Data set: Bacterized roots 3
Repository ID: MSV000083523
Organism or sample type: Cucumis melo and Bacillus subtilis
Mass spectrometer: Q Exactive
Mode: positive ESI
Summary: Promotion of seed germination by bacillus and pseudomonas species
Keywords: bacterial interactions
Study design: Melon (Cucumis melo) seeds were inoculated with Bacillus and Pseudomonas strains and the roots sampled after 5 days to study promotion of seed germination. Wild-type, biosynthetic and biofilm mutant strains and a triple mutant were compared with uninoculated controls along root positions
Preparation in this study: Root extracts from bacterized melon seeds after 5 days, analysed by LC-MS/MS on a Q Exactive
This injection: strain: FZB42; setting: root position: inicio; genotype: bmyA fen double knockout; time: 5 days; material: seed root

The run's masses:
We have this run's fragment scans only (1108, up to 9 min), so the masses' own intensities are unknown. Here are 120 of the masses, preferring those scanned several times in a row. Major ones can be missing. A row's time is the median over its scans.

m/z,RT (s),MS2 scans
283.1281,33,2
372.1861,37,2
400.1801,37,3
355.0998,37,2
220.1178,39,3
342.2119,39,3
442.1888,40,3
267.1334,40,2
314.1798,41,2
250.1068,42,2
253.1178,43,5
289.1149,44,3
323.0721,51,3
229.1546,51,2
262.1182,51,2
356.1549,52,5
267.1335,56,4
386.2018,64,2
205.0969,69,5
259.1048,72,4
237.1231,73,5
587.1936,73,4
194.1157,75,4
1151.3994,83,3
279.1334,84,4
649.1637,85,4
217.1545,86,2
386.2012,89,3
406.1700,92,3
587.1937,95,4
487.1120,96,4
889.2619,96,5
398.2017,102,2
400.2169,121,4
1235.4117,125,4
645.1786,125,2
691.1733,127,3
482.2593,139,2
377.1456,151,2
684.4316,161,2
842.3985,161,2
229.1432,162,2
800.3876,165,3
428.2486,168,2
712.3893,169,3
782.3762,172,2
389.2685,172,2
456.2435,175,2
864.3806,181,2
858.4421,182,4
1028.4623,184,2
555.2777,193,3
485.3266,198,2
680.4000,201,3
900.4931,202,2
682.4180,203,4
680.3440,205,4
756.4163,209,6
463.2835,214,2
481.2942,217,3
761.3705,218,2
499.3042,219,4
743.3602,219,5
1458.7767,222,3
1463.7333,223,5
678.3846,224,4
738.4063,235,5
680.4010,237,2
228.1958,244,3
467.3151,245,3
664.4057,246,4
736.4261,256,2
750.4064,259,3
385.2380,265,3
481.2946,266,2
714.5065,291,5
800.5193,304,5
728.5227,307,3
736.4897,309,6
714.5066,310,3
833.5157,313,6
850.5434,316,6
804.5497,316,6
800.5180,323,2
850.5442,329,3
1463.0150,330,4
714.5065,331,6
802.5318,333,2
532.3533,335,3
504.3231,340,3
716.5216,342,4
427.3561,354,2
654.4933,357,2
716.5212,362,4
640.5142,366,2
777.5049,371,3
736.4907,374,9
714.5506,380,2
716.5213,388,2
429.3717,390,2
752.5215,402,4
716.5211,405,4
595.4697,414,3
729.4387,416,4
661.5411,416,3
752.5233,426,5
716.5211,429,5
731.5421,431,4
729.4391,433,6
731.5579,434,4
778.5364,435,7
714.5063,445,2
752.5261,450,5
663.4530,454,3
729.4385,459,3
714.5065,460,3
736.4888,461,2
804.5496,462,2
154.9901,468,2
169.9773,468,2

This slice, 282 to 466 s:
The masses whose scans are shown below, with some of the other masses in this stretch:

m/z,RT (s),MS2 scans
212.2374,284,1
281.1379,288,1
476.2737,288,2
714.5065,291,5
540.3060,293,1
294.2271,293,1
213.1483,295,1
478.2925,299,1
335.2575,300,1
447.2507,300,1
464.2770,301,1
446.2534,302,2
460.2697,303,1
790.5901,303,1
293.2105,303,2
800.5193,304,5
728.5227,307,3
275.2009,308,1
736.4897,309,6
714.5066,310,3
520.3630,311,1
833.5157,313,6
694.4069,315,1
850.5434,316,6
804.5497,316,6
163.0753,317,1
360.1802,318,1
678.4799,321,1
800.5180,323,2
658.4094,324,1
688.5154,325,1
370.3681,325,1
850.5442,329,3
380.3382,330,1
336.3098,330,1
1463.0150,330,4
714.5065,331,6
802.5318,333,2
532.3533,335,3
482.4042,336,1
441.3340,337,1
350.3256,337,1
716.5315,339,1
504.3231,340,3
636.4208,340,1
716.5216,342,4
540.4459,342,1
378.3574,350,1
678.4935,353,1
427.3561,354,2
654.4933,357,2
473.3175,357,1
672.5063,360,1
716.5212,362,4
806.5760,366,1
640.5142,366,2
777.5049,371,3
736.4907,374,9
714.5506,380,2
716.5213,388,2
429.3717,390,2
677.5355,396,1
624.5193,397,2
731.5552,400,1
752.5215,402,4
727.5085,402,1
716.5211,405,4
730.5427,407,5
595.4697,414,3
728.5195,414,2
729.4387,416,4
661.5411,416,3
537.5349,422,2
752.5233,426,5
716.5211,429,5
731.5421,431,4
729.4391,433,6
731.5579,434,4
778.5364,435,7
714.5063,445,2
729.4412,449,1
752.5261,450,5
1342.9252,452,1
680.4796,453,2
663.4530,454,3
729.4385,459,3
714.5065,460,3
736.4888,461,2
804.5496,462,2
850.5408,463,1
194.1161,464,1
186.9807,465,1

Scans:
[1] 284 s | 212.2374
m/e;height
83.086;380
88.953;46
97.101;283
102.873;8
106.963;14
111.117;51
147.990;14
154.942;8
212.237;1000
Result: The ion is C14H30N+. (p = 1.00).
Assigned peaks: 212.237: C14H30N+ (precursor); 111.117: C8H15+ (C6H15N lost); 97.101: C7H13+ (C7H17N lost); 83.086: C6H11+ (C8H19N lost)

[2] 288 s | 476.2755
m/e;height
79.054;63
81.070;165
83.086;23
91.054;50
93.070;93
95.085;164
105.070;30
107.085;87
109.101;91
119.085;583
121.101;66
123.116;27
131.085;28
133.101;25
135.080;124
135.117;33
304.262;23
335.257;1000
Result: Fragments are those of a lysophosphatidylethanolamine. Mass fits LPE 18:3, C23H42NO7P, as [M+H]+.
Assigned peaks: 335.257: C21H35O3+ (C2H8NO4P lost); 135.080: C9H11O+; 121.101: C9H13+; 119.085: C9H11+; 109.101: C8H13+; 107.085: C8H11+; 95.085: C7H11+; 93.070: C7H9+; 91.054: C7H7+; 81.070: C6H9+; 79.054: C6H7+

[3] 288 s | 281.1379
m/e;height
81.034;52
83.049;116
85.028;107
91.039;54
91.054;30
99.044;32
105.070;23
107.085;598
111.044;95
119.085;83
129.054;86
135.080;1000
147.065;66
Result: The ion is C15H21O5+. (p = 0.99).
Candidates for C15H22O6 [M+H-H2O]+, with the chance of each: 0.09 Cc1ccc(C2OC(CO)C(O)C(C(O)CO)O2)cc1C; 0.05 Cc1ccc(C2OCC(O)C(C(O)C(O)CO)O2)c(C)c1; 0.86 other
Assigned peaks: 147.065: C6H11O4+ (C9H10O lost); 135.080: C9H11O+ (C6H10O4 lost); 129.054: C6H9O3+ (C9H12O2 lost); 119.085: C9H11+ (C6H10O5 lost); 111.044: C6H7O2+ (C9H14O3 lost); 107.085: C8H11+ (C7H10O5 lost); 91.039: C3H7O3+ (C12H14O2 lost); 85.028: C4H5O2+ (C11H16O3 lost); 83.049: C5H7O+ (C10H14O4 lost); 81.034: C5H5O+

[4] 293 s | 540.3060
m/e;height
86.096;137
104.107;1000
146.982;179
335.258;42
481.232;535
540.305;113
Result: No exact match. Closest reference: LPC 18:1 ([M+Na]+ 544.3374), shifted by -4.0313 (-H4). (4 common, 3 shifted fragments) So [M+Na]+ of C26H48NO7P. Most simply four fewer hydrogens (two more double bonds or rings), position undetermined.
Assigned peaks: 540.305: C26H48NNaO7P+ (precursor); 481.232: C23H39NaO7P+ (C3H9N lost); 335.258: C21H35O3+; 146.982: C2H5NaO4P+; 104.107: C5H14NO+; 86.096: C5H12N+

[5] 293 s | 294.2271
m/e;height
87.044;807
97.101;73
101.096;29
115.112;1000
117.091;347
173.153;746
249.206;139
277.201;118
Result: C14H32NO5+; most likely C14H28O5 as [M+NH4]+. No structure assigned. (p = 0.98).
Candidates for C14H28O5 [M+NH4]+, with the chance of each: 0.09 2-[2-(2-butoxypropoxy)propoxy]propyl formate, CCCCOC(C)COC(C)COC(C)COC=O; 0.07 CCCCOCC(C)OCC(C)OCC(C)OC=O (in silico); 0.03 CCCCOCCCOCCCOCCCOC=O (in silico); 0.03 2-[2-(2-butan-2-yloxypropoxy)propoxy]propyl formate, CCC(C)OC(C)COC(C)COC(C)COC=O; 0.78 other
Assigned peaks: 277.201: C14H29O5+ (NH3 lost); 249.206: C13H29O4+ (CH3NO lost); 173.153: C10H21O2+ (C4H11NO3 lost); 117.091: C6H13O2+ (C8H19NO3 lost); 115.112: C7H15O+ (C7H17NO4 lost); 97.101: C7H13+; 87.044: C4H7O2+

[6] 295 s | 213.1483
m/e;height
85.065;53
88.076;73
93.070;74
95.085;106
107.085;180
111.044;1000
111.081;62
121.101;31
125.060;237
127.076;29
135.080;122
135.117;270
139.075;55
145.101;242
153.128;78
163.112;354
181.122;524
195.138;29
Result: The ion is C12H21O3+. (p = 1.00).
Assigned peaks: 181.122: C11H17O2+ (CH4O lost); 163.112: C11H15O+; 153.128: C10H17O+ (C2H4O2 lost); 145.101: C11H13+; 139.075: C8H11O2+ (C4H10O lost); 135.117: C10H15+ (C2H6O3 lost); 135.080: C9H11O+; 125.060: C7H9O2+ (C5H12O lost); 111.081: C7H11O+ (C5H10O2 lost); 111.044: C6H7O2+ (C6H14O lost); 107.085: C8H11+ (C4H10O3 lost); 95.085: C7H11+ (C5H10O3 lost); 93.070: C7H9+ (C5H12O3 lost); 85.065: C5H9O+ (C7H12O2 lost)

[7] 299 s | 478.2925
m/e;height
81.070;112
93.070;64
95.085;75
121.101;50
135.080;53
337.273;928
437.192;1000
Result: Level 3: LPE 18:2 | C23H44NO7P | [M+H]+.
Assigned peaks: 337.273: C21H37O3+ (C2H8NO4P lost); 135.080: C9H11O+; 121.101: C9H13+; 95.085: C7H11+; 93.070: C7H9+; 81.070: C6H9+

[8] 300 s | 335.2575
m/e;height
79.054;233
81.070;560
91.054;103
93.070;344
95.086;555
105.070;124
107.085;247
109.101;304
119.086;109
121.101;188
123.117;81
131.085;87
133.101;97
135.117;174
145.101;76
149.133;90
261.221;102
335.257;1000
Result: The ion is C21H35O3+. (p = 1.00).
Assigned peaks: 335.257: C21H35O3+ (precursor); 261.221: C18H29O+ (C3H6O2 lost); 149.133: C11H17+ (C10H18O3 lost); 145.101: C11H13+ (C10H22O3 lost); 135.117: C10H15+; 133.101: C10H13+; 131.085: C10H11+; 123.117: C9H15+; 121.101: C9H13+; 119.086: C9H11+; 109.101: C8H13+; 107.085: C8H11+; 105.070: C8H9+; 95.086: C7H11+; 93.070: C7H9+; 91.054: C7H7+; 81.070: C6H9+; 79.054: C6H7+

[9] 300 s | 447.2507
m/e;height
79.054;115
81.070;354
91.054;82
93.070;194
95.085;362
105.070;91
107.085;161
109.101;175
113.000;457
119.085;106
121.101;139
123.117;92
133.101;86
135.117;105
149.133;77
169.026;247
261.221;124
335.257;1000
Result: C22H40O7P+; most likely C22H39O7P as [M+H]+. No structure assigned. (p = 0.98).
Candidates for C22H39O7P [M+H]+, with the chance of each: 0.11 CCC=CCC=CCC=CCCCCCCCC(=O)OCC(O)COP(=O)(O)OC (in silico); 0.04 CCC=CCC=CCC=CCCCCCCCC(=O)OC(CO)COP(=O)(O)OC (in silico); 0.85 other
Assigned peaks: 335.257: C21H35O3+ (CH5O4P lost); 261.221: C18H29O+ (C4H11O6P lost); 169.026: C4H10O5P+; 149.133: C11H17+; 135.117: C10H15+; 133.101: C10H13+; 123.117: C9H15+; 121.101: C9H13+; 119.085: C9H11+; 113.000: CH6O4P+; 109.101: C8H13+; 107.085: C8H11+; 105.070: C8H9+; 95.085: C7H11+; 93.070: C7H9+; 91.054: C7H7+; 81.070: C6H9+; 79.054: C6H7+

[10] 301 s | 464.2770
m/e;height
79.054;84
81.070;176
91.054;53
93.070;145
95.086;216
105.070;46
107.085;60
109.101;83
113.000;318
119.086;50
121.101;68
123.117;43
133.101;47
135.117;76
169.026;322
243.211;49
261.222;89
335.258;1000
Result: Comes out with scan 9, and together they fit one molecule, C22H39O7P, as [M+H]+ there and [M+NH4]+ here. So this ion is probably C22H43NO7P+.
Candidates for C22H39O7P [M+NH4]+, with the chance of each: 0.16 CCC=CCC=CCC=CCCCCCCCC(=O)OCC(O)COP(=O)(O)OC (in silico); 0.03 CCC=CCC=CCC=CCCCCCCCC(=O)OC(CO)COP(=O)(O)OC (in silico); 0.81 other
Assigned peaks: 335.258: C21H35O3+; 261.222: C18H29O+; 243.211: C18H27+; 169.026: C4H10O5P+; 135.117: C10H15+; 133.101: C10H13+; 123.117: C9H15+; 121.101: C9H13+; 119.086: C9H11+; 113.000: CH6O4P+; 109.101: C8H13+; 107.085: C8H11+; 105.070: C8H9+; 95.086: C7H11+; 93.070: C7H9+; 91.054: C7H7+; 81.070: C6H9+; 79.054: C6H7+

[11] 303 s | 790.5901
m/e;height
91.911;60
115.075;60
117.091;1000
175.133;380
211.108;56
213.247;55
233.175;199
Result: [M+NH4]+ of C39H80O14, probably CC(O)COC(C)COC(C)COC(C)COC(C)COC(C)COC(C)COC(C)COC(C)COC(C)COC(C)COC(C)COC(C)CO. (p = 0.74). Likely class: Organooxygen compounds.
Candidates for C39H80O14 [M+NH4]+, with the chance of each: 0.74 CC(O)COC(C)COC(C)COC(C)COC(C)COC(C)COC(C)COC(C)COC(C)COC(C)COC(C)COC(C)COC(C)CO; 0.26 other
Assigned peaks: 233.175: C12H25O4+; 175.133: C9H19O3+; 117.091: C6H13O2+; 115.075: C6H11O2+

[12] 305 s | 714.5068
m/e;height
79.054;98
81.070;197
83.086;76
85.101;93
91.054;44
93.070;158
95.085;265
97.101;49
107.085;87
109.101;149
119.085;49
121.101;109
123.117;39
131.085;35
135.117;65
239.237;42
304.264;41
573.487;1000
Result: Fragments are those of a phosphatidylethanolamine. Mass fits PE 34:3, C39H72NO8P, as [M+H]+.
Assigned peaks: 573.487: C37H65O4+ (C2H8NO4P lost); 304.264: C20H34NO+; 239.237: C16H31O+; 135.117: C10H15+; 121.101: C9H13+; 119.085: C9H11+; 109.101: C8H13+; 107.085: C8H11+; 97.101: C7H13+; 95.085: C7H11+; 93.070: C7H9+; 91.054: C7H7+; 85.101: C6H13+; 83.086: C6H11+; 81.070: C6H9+; 79.054: C6H7+

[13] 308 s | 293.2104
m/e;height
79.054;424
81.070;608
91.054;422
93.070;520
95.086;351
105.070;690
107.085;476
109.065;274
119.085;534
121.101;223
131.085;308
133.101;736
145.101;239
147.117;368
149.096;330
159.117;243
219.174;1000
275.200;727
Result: The ion is C18H29O3+. (p = 1.00).
Assigned peaks: 275.200: C18H27O2+ (H2O lost); 219.174: C15H23O+ (C3H6O2 lost); 159.117: C12H15+ (C6H14O3 lost); 149.096: C10H13O+ (C8H16O2 lost); 147.117: C11H15+ (C7H14O3 lost); 145.101: C11H13+ (C7H16O3 lost); 133.101: C10H13+ (C8H16O3 lost); 131.085: C10H11+ (C8H18O3 lost); 121.101: C9H13+ (C9H16O3 lost); 119.085: C9H11+ (C9H18O3 lost); 109.065: C7H9O+ (C11H20O2 lost); 107.085: C8H11+ (C10H18O3 lost); 105.070: C8H9+ (C10H20O3 lost); 95.086: C7H11+ (C11H18O3 lost); 93.070: C7H9+; 91.054: C7H7+; 81.070: C6H9+; 79.054: C6H7+

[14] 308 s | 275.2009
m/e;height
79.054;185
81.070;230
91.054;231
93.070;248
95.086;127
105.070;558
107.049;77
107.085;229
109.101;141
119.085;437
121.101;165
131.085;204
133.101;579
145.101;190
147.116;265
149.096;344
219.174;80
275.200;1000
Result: The ion is C18H27O2+. (p = 1.00). Likely class: Fatty Acyls.
Assigned peaks: 275.200: C18H27O2+ (precursor); 219.174: C15H23O+ (C3H4O lost); 149.096: C10H13O+ (C8H14O lost); 147.116: C11H15+ (C7H12O2 lost); 145.101: C11H13+ (C7H14O2 lost); 133.101: C10H13+ (C8H14O2 lost); 131.085: C10H11+ (C8H16O2 lost); 121.101: C9H13+ (C9H14O2 lost); 119.085: C9H11+ (C9H16O2 lost); 109.101: C8H13+ (C10H14O2 lost); 107.085: C8H11+ (C10H16O2 lost); 107.049: C7H7O+ (C11H20O lost); 105.070: C8H9+ (C10H18O2 lost); 95.086: C7H11+ (C11H16O2 lost); 93.070: C7H9+ (C11H18O2 lost); 91.054: C7H7+ (C11H20O2 lost); 81.070: C6H9+ (C12H18O2 lost); 79.054: C6H7+ (C12H20O2 lost)

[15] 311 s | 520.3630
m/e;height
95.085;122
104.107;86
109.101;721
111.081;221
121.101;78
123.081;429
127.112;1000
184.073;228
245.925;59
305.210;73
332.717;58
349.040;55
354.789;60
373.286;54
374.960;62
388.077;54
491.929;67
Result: C30H50NO6+; most likely C30H46O6 as [M+NH4]+. No structure assigned. (p = 0.75).
Assigned peaks: 305.210: C19H29O3+; 127.112: C8H15O+; 123.081: C8H11O+; 121.101: C9H13+; 111.081: C7H11O+; 109.101: C8H13+; 95.085: C7H11+

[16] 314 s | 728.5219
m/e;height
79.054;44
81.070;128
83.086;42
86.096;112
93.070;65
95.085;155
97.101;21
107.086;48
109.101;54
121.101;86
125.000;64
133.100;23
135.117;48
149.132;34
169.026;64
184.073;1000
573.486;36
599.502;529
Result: Tentative composition C40H75NO8P+. (p = 0.58).
Assigned peaks: 599.502: C39H67O4+; 184.073: C5H15NO4P+; 169.026: C4H10O5P+; 135.117: C10H15+; 125.000: C2H6O4P+; 121.101: C9H13+; 109.101: C8H13+; 107.086: C8H11+; 95.085: C7H11+; 93.070: C7H9+; 86.096: C5H12N+; 83.086: C6H11+; 81.070: C6H9+; 79.054: C6H7+

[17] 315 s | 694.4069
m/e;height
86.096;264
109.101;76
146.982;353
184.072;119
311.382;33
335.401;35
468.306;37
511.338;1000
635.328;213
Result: Small ions: 109.101 C8H13+, 86.096 C5H12N+.

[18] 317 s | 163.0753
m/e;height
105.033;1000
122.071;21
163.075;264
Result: C10H11O2+; most likely C10H10O2 as [M+H]+. No structure assigned. (p = 0.78).
Candidates for C10H10O2 [M+H]+, with the chance of each: 0.17 Allyl benzoate, C=CCOC(=O)c1ccccc1; 0.09 Benzoylacetone, CC(=O)CC(=O)c1ccccc1; 0.74 other
Assigned peaks: 163.075: C10H11O2+ (precursor); 105.033: C7H5O+ (C3H6O lost)

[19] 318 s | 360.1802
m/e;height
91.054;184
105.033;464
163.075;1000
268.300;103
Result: The ion is C20H26NO5+. (p = 0.99).
Assigned peaks: 163.075: C10H11O2+ (C10H15NO3 lost); 105.033: C7H5O+; 91.054: C7H7+

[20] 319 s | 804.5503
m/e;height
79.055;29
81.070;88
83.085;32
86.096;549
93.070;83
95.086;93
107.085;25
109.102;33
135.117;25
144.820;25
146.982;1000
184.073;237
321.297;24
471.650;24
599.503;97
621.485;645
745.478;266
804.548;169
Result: C44H80NNaO8P+; most likely C44H80NO8P as [M+Na]+. No structure assigned. (p = 0.93). Likely class: Glycerophospholipids.
Assigned peaks: 804.548: C44H80NNaO8P+ (precursor); 745.478: C41H71NaO8P+ (C3H9N lost); 599.503: C39H67O4+; 146.982: C2H5NaO4P+; 95.086: C7H11+; 93.070: C7H9+; 86.096: C5H12N+; 81.070: C6H9+

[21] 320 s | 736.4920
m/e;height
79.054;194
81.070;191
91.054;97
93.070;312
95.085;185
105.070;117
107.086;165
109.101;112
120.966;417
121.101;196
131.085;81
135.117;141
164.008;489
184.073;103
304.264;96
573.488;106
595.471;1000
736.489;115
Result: This mass peaks at the same time as that of scan 12, and the two masses fit one molecule, C39H72NO8P, as [M+H]+ there and [M+Na]+ here. From this scan alone: The ion is C41H71NO8P+. (p = 1.00). Likely class: Glycerophospholipids.
Assigned peaks: 736.489: C41H71NO8P+ (precursor); 595.471: C39H63O4+ (C2H8NO4P lost); 573.488: C37H65O4+ (C4H6NO4P lost); 304.264: C20H34NO+; 184.073: C5H15NO4P+; 135.117: C10H15+; 131.085: C10H11+; 121.101: C9H13+; 109.101: C8H13+; 107.086: C8H11+; 105.070: C8H9+; 95.085: C7H11+; 93.070: C7H9+; 91.054: C7H7+; 81.070: C6H9+; 79.054: C6H7+

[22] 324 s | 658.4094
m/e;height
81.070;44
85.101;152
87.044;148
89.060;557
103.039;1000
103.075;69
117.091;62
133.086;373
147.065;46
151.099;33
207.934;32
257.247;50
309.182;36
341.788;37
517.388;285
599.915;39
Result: Losses from the precursor: C2H8NO4P to 517.388. Small ions: 133.086 C6H13O3+, 117.091 C6H13O2+, 103.075 C5H11O2+, 103.039 C4H7O3+, 89.060 C4H9O2+, 87.044 C4H7O2+, 85.101 C6H13+. Commonly read as 133.086 (polyethylene glycol unit), 89.060 (polyethylene glycol unit), though other structures fit.

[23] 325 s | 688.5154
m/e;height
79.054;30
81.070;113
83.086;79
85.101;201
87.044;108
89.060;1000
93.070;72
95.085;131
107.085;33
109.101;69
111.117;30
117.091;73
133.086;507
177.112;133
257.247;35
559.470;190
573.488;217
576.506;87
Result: Small ions: 133.086 C6H13O3+, 117.091 C6H13O2+, 109.101 C8H13+, 95.085 C7H11+, 93.070 C7H9+, 89.060 C4H9O2+, 87.044 C4H7O2+, 85.101 C6H13+, 83.086 C6H11+, 81.070 C6H9+. Commonly read as 133.086 (polyethylene glycol unit), 89.060 (polyethylene glycol unit), though other structures fit.

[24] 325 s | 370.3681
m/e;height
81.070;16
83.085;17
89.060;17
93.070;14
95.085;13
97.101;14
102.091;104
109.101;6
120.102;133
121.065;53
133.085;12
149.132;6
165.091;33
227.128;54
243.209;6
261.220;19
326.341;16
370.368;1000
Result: Small ions: 121.065 C8H9O+, 120.102 C5H14NO2+, 102.091 C5H12NO+, 97.101 C7H13+, 95.085 C7H11+, 93.070 C7H9+, 89.060 C4H9O2+, 83.085 C6H11+, 81.070 C6H9+.

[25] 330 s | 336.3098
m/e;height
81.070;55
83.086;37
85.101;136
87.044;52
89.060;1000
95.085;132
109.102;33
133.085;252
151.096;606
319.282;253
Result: Likely Triethylene Glycol Monododecyl Ether, CCCCCCCCCCCCOCCOCCOCCO or a close isomer (C18H38O4, [M+NH4]+). (p = 0.71). Likely class: Organooxygen compounds.
Assigned peaks: 151.096: C6H15O4+ (C12H27N lost); 95.085: C7H11+; 87.044: C4H7O2+; 85.101: C6H13+; 81.070: C6H9+

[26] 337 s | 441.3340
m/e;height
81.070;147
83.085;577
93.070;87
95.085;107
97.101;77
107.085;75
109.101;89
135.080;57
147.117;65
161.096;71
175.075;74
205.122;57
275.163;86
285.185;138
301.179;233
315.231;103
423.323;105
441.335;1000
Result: Tentative composition C29H45O3+. Another ion of the same compound would help confirm this. (p = 0.74).
Assigned peaks: 441.335: C29H45O3+ (precursor); 315.231: C21H31O2+ (C8H14O lost); 301.179: C19H25O3+ (C10H20 lost); 285.185: C19H25O2+ (C10H20O lost); 275.163: C17H23O3+ (C12H22 lost); 205.122: C13H17O2+; 175.075: C11H11O2+; 161.096: C11H13O+; 147.117: C11H15+; 135.080: C9H11O+; 109.101: C8H13+; 107.085: C8H11+; 97.101: C7H13+; 95.085: C7H11+; 93.070: C7H9+; 83.085: C6H11+; 81.070: C6H9+

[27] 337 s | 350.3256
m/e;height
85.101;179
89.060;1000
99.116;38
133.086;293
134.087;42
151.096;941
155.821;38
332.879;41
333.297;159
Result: [M+NH4]+ of C19H40O4; a weak lead is 2-[2-(2-tridecoxyethoxy)ethoxy]ethanol, CCCCCCCCCCCCCOCCOCCOCCO or something close to it. (p = 0.56).
Assigned peaks: 151.096: C6H15O4+ (C13H29N lost); 85.101: C6H13+

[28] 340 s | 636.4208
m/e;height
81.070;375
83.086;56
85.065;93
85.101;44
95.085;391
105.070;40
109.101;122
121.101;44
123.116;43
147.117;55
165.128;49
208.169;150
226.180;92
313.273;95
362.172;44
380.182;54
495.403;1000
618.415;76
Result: A weak lead: PE 27:1;O, C32H62NO9P, [M+H]+. (p = 0.71).
Assigned peaks: 495.403: C30H55O5+ (C2H8NO4P lost); 380.182: C16H31NO7P+; 362.172: C16H29NO6P+; 313.273: C19H37O3+; 226.180: C13H24NO2+; 208.169: C13H22NO+; 165.128: C11H17O+; 147.117: C11H15+; 123.116: C9H15+; 121.101: C9H13+; 109.101: C8H13+; 95.085: C7H11+; 85.101: C6H13+; 85.065: C5H9O+; 83.086: C6H11+; 81.070: C6H9+

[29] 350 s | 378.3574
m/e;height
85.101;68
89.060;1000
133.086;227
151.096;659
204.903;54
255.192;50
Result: [M+NH4]+ of C21H44O4; a weak lead is 2-[2-(2-pentadecoxyethoxy)ethoxy]ethanol, CCCCCCCCCCCCCCCOCCOCCOCCO or something close to it. (p = 0.65). Likely class: Organooxygen compounds.
Assigned peaks: 151.096: C6H15O4+; 85.101: C6H13+

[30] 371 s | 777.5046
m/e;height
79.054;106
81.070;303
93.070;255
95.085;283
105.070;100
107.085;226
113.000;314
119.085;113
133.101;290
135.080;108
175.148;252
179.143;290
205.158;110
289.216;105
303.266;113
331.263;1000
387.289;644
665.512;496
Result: Small ions: 133.101 C10H13+, 119.085 C9H11+, 107.085 C8H11+, 105.070 C8H9+, 95.085 C7H11+, 93.070 C7H9+, 81.070 C6H9+, 79.054 C6H7+.

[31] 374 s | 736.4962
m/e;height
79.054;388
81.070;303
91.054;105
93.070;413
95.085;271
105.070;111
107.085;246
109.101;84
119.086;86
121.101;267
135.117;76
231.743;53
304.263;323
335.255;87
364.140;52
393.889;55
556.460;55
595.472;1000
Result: Small ions: 135.117 C10H15+, 121.101 C9H13+, 119.086 C9H11+, 109.101 C8H13+, 107.085 C8H11+, 105.070 C8H9+, 95.085 C7H11+, 93.070 C7H9+, 91.054 C7H7+, 81.070 C6H9+, 79.054 C6H7+.

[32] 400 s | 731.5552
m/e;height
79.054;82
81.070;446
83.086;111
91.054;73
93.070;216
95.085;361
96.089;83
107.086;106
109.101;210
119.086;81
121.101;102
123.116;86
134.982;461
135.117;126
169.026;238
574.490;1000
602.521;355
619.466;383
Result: Small ions: 135.117 C10H15+, 123.116 C9H15+, 121.101 C9H13+, 119.086 C9H11+, 109.101 C8H13+, 107.086 C8H11+, 95.085 C7H11+, 93.070 C7H9+, 91.054 C7H7+, 83.086 C6H11+, 81.070 C6H9+, 79.054 C6H7+.

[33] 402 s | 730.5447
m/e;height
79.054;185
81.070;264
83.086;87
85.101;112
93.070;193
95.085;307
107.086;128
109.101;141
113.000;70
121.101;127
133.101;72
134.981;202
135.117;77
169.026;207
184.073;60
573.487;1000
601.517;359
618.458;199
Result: Small ions: 135.117 C10H15+, 133.101 C10H13+, 121.101 C9H13+, 109.101 C8H13+, 107.086 C8H11+, 95.085 C7H11+, 93.070 C7H9+, 85.101 C6H13+, 83.086 C6H11+, 81.070 C6H9+, 79.054 C6H7+.

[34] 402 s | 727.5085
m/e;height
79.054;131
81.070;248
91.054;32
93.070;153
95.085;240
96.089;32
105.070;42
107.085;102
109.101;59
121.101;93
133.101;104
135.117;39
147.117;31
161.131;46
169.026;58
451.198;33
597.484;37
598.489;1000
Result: A weak lead: PA 37:5, C40H69O8P, [M+NH4]+. The selected precursor is its M+1 isotope peak. (p = 0.54)

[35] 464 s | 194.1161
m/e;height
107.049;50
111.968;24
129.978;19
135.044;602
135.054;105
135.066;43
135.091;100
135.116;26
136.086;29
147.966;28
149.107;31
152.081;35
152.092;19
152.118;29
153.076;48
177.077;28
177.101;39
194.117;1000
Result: Tentative composition C11H16NO2+. (p = 0.86).
Candidates for C11H16NO2 [M]+, with the chance of each: 0.26 (4-carboxyphenyl)methyl-trimethylazanium, C[N+](C)(C)Cc1ccc(C(=O)O)cc1; 0.74 other
Assigned peaks: 194.117: C11H16NO2+ (precursor); 135.116: C10H15+ (CHNO2 lost); 135.044: C8H7O2+ (C3H9N lost); 107.049: C7H7O+ (C4H9NO lost)

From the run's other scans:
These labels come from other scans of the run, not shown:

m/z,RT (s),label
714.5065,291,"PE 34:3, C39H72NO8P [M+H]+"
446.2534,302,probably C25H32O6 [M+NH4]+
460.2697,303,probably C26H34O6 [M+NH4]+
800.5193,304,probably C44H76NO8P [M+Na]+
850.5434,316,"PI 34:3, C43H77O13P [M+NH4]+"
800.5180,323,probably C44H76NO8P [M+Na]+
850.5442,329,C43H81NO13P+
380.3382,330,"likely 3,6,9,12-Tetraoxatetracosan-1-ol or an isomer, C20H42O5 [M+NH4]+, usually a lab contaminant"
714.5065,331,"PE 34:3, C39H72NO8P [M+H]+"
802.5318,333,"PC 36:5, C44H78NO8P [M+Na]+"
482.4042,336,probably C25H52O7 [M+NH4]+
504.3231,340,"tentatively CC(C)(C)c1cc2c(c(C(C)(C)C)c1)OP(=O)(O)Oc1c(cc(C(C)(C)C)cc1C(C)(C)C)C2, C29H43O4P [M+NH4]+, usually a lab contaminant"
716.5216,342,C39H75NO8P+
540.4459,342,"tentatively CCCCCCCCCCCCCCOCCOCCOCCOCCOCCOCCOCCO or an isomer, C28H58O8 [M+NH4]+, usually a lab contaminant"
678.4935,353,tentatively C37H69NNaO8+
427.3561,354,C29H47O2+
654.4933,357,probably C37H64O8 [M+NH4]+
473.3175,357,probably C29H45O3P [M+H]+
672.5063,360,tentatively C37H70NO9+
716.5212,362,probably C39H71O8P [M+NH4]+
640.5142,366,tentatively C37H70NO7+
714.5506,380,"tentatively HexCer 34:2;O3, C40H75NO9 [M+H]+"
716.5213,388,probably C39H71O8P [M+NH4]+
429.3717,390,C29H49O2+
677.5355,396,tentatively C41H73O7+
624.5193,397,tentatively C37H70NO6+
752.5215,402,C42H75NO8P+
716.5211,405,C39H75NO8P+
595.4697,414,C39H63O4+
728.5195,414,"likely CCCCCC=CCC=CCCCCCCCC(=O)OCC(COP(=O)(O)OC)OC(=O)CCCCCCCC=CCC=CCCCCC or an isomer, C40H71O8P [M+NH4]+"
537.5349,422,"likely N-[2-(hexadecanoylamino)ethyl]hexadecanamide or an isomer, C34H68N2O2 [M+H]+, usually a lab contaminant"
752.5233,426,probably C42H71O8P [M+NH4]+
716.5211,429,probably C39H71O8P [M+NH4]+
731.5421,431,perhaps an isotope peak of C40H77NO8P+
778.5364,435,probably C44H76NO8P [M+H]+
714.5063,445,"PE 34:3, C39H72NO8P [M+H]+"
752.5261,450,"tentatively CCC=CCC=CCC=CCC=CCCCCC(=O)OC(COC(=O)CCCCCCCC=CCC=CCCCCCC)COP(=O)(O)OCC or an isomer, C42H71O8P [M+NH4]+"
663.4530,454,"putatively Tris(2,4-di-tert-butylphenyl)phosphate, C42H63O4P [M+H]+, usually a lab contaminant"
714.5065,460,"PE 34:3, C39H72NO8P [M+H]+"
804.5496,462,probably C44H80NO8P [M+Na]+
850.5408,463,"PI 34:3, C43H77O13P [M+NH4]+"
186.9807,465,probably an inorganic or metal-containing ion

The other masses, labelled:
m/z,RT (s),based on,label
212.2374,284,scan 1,C14H30N+
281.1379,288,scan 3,C15H21O5+
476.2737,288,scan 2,"LPE 18:3, C23H42NO7P [M+H]+"
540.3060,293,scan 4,probably C26H48NO7P [M+Na]+
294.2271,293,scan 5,probably C14H28O5 [M+NH4]+
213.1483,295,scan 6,C12H21O3+
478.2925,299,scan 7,"LPE 18:2, C23H44NO7P [M+H]+"
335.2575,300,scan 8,C21H35O3+
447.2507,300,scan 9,probably C22H39O7P [M+H]+
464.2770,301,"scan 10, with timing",probably [M+NH4]+ of the molecule that gives 447.2507 (C22H39O7P)
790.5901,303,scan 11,"likely CC(O)COC(C)COC(C)COC(C)COC(C)COC(C)COC(C)COC(C)COC(C)COC(C)COC(C)COC(C)COC(C)CO, C39H80O14 [M+NH4]+, usually a lab contaminant"
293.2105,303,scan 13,C18H29O3+
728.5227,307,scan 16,tentatively C40H75NO8P+
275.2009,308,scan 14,C18H27O2+
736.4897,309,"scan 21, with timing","C41H71NO8P+, though it may just be [M+Na]+ of the molecule that gives 714.5066 (PE 34:3)"
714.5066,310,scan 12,"PE 34:3, C39H72NO8P [M+H]+"
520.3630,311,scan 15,probably C30H46O6 [M+NH4]+
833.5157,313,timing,probably [M+H]+ of the molecule that gives 850.5434 (PI 34:3)
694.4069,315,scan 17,no label
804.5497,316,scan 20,probably C44H80NO8P [M+Na]+
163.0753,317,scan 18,probably C10H10O2 [M+H]+
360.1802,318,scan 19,C20H26NO5+
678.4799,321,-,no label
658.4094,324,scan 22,no label
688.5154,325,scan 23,no label
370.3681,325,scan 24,no label
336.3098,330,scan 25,"likely Triethylene Glycol Monododecyl Ether or an isomer, C18H38O4 [M+NH4]+, usually a lab contaminant"
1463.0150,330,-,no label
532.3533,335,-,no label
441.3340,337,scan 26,tentatively C29H45O3+
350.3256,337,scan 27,"tentatively 2-[2-(2-tridecoxyethoxy)ethoxy]ethanol or an isomer, C19H40O4 [M+NH4]+, usually a lab contaminant"
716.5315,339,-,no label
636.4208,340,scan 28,"tentatively PE 27:1;O, C32H62NO9P [M+H]+"
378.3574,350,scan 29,"tentatively 2-[2-(2-pentadecoxyethoxy)ethoxy]ethanol or an isomer, C21H44O4 [M+NH4]+, usually a lab contaminant"
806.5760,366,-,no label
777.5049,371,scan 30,no label
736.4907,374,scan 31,no label
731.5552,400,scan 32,no label
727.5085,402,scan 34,perhaps an isotope peak of C40H73NO8P+
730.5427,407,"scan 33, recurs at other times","no label (perhaps background, or a peak's tail)"
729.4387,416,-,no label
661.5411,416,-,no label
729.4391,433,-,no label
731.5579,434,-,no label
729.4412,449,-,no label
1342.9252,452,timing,"probably [2M+NH4]+ of the molecule that gives 663.4530 (putatively Tris(2,4-di-tert-butylphenyl)phosphate), usually a lab contaminant"
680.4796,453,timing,"probably [M+NH4]+ of the molecule that gives 663.4530 (putatively Tris(2,4-di-tert-butylphenyl)phosphate), usually a lab contaminant"
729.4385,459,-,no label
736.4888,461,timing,probably [M+Na]+ of the molecule that gives 714.5065 (PE 34:3)
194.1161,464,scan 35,tentatively C11H16NO2+

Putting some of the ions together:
- At 300 s, 2 masses probably come from one molecule, C22H39O7P: 447.2507 [M+H]+ and 464.2770 [M+NH4]+.
- At 316 s, 2 masses probably come from one molecule, PI 34:3 (C43H77O13P): 850.5434 [M+NH4]+ and 833.5157 [M+H]+.
- At 454 s, 3 masses probably come from one molecule, putatively Tris(2,4-di-tert-butylphenyl)phosphate (C42H63O4P), usually a lab contaminant: 663.4530 [M+H]+, 680.4796 [M+NH4]+ and 1342.9252 [2M+NH4]+.
- At 460 s, 2 masses probably come from one molecule, PE 34:3 (C39H72NO8P): 714.5065 [M+H]+ and 736.4888 [M+Na]+.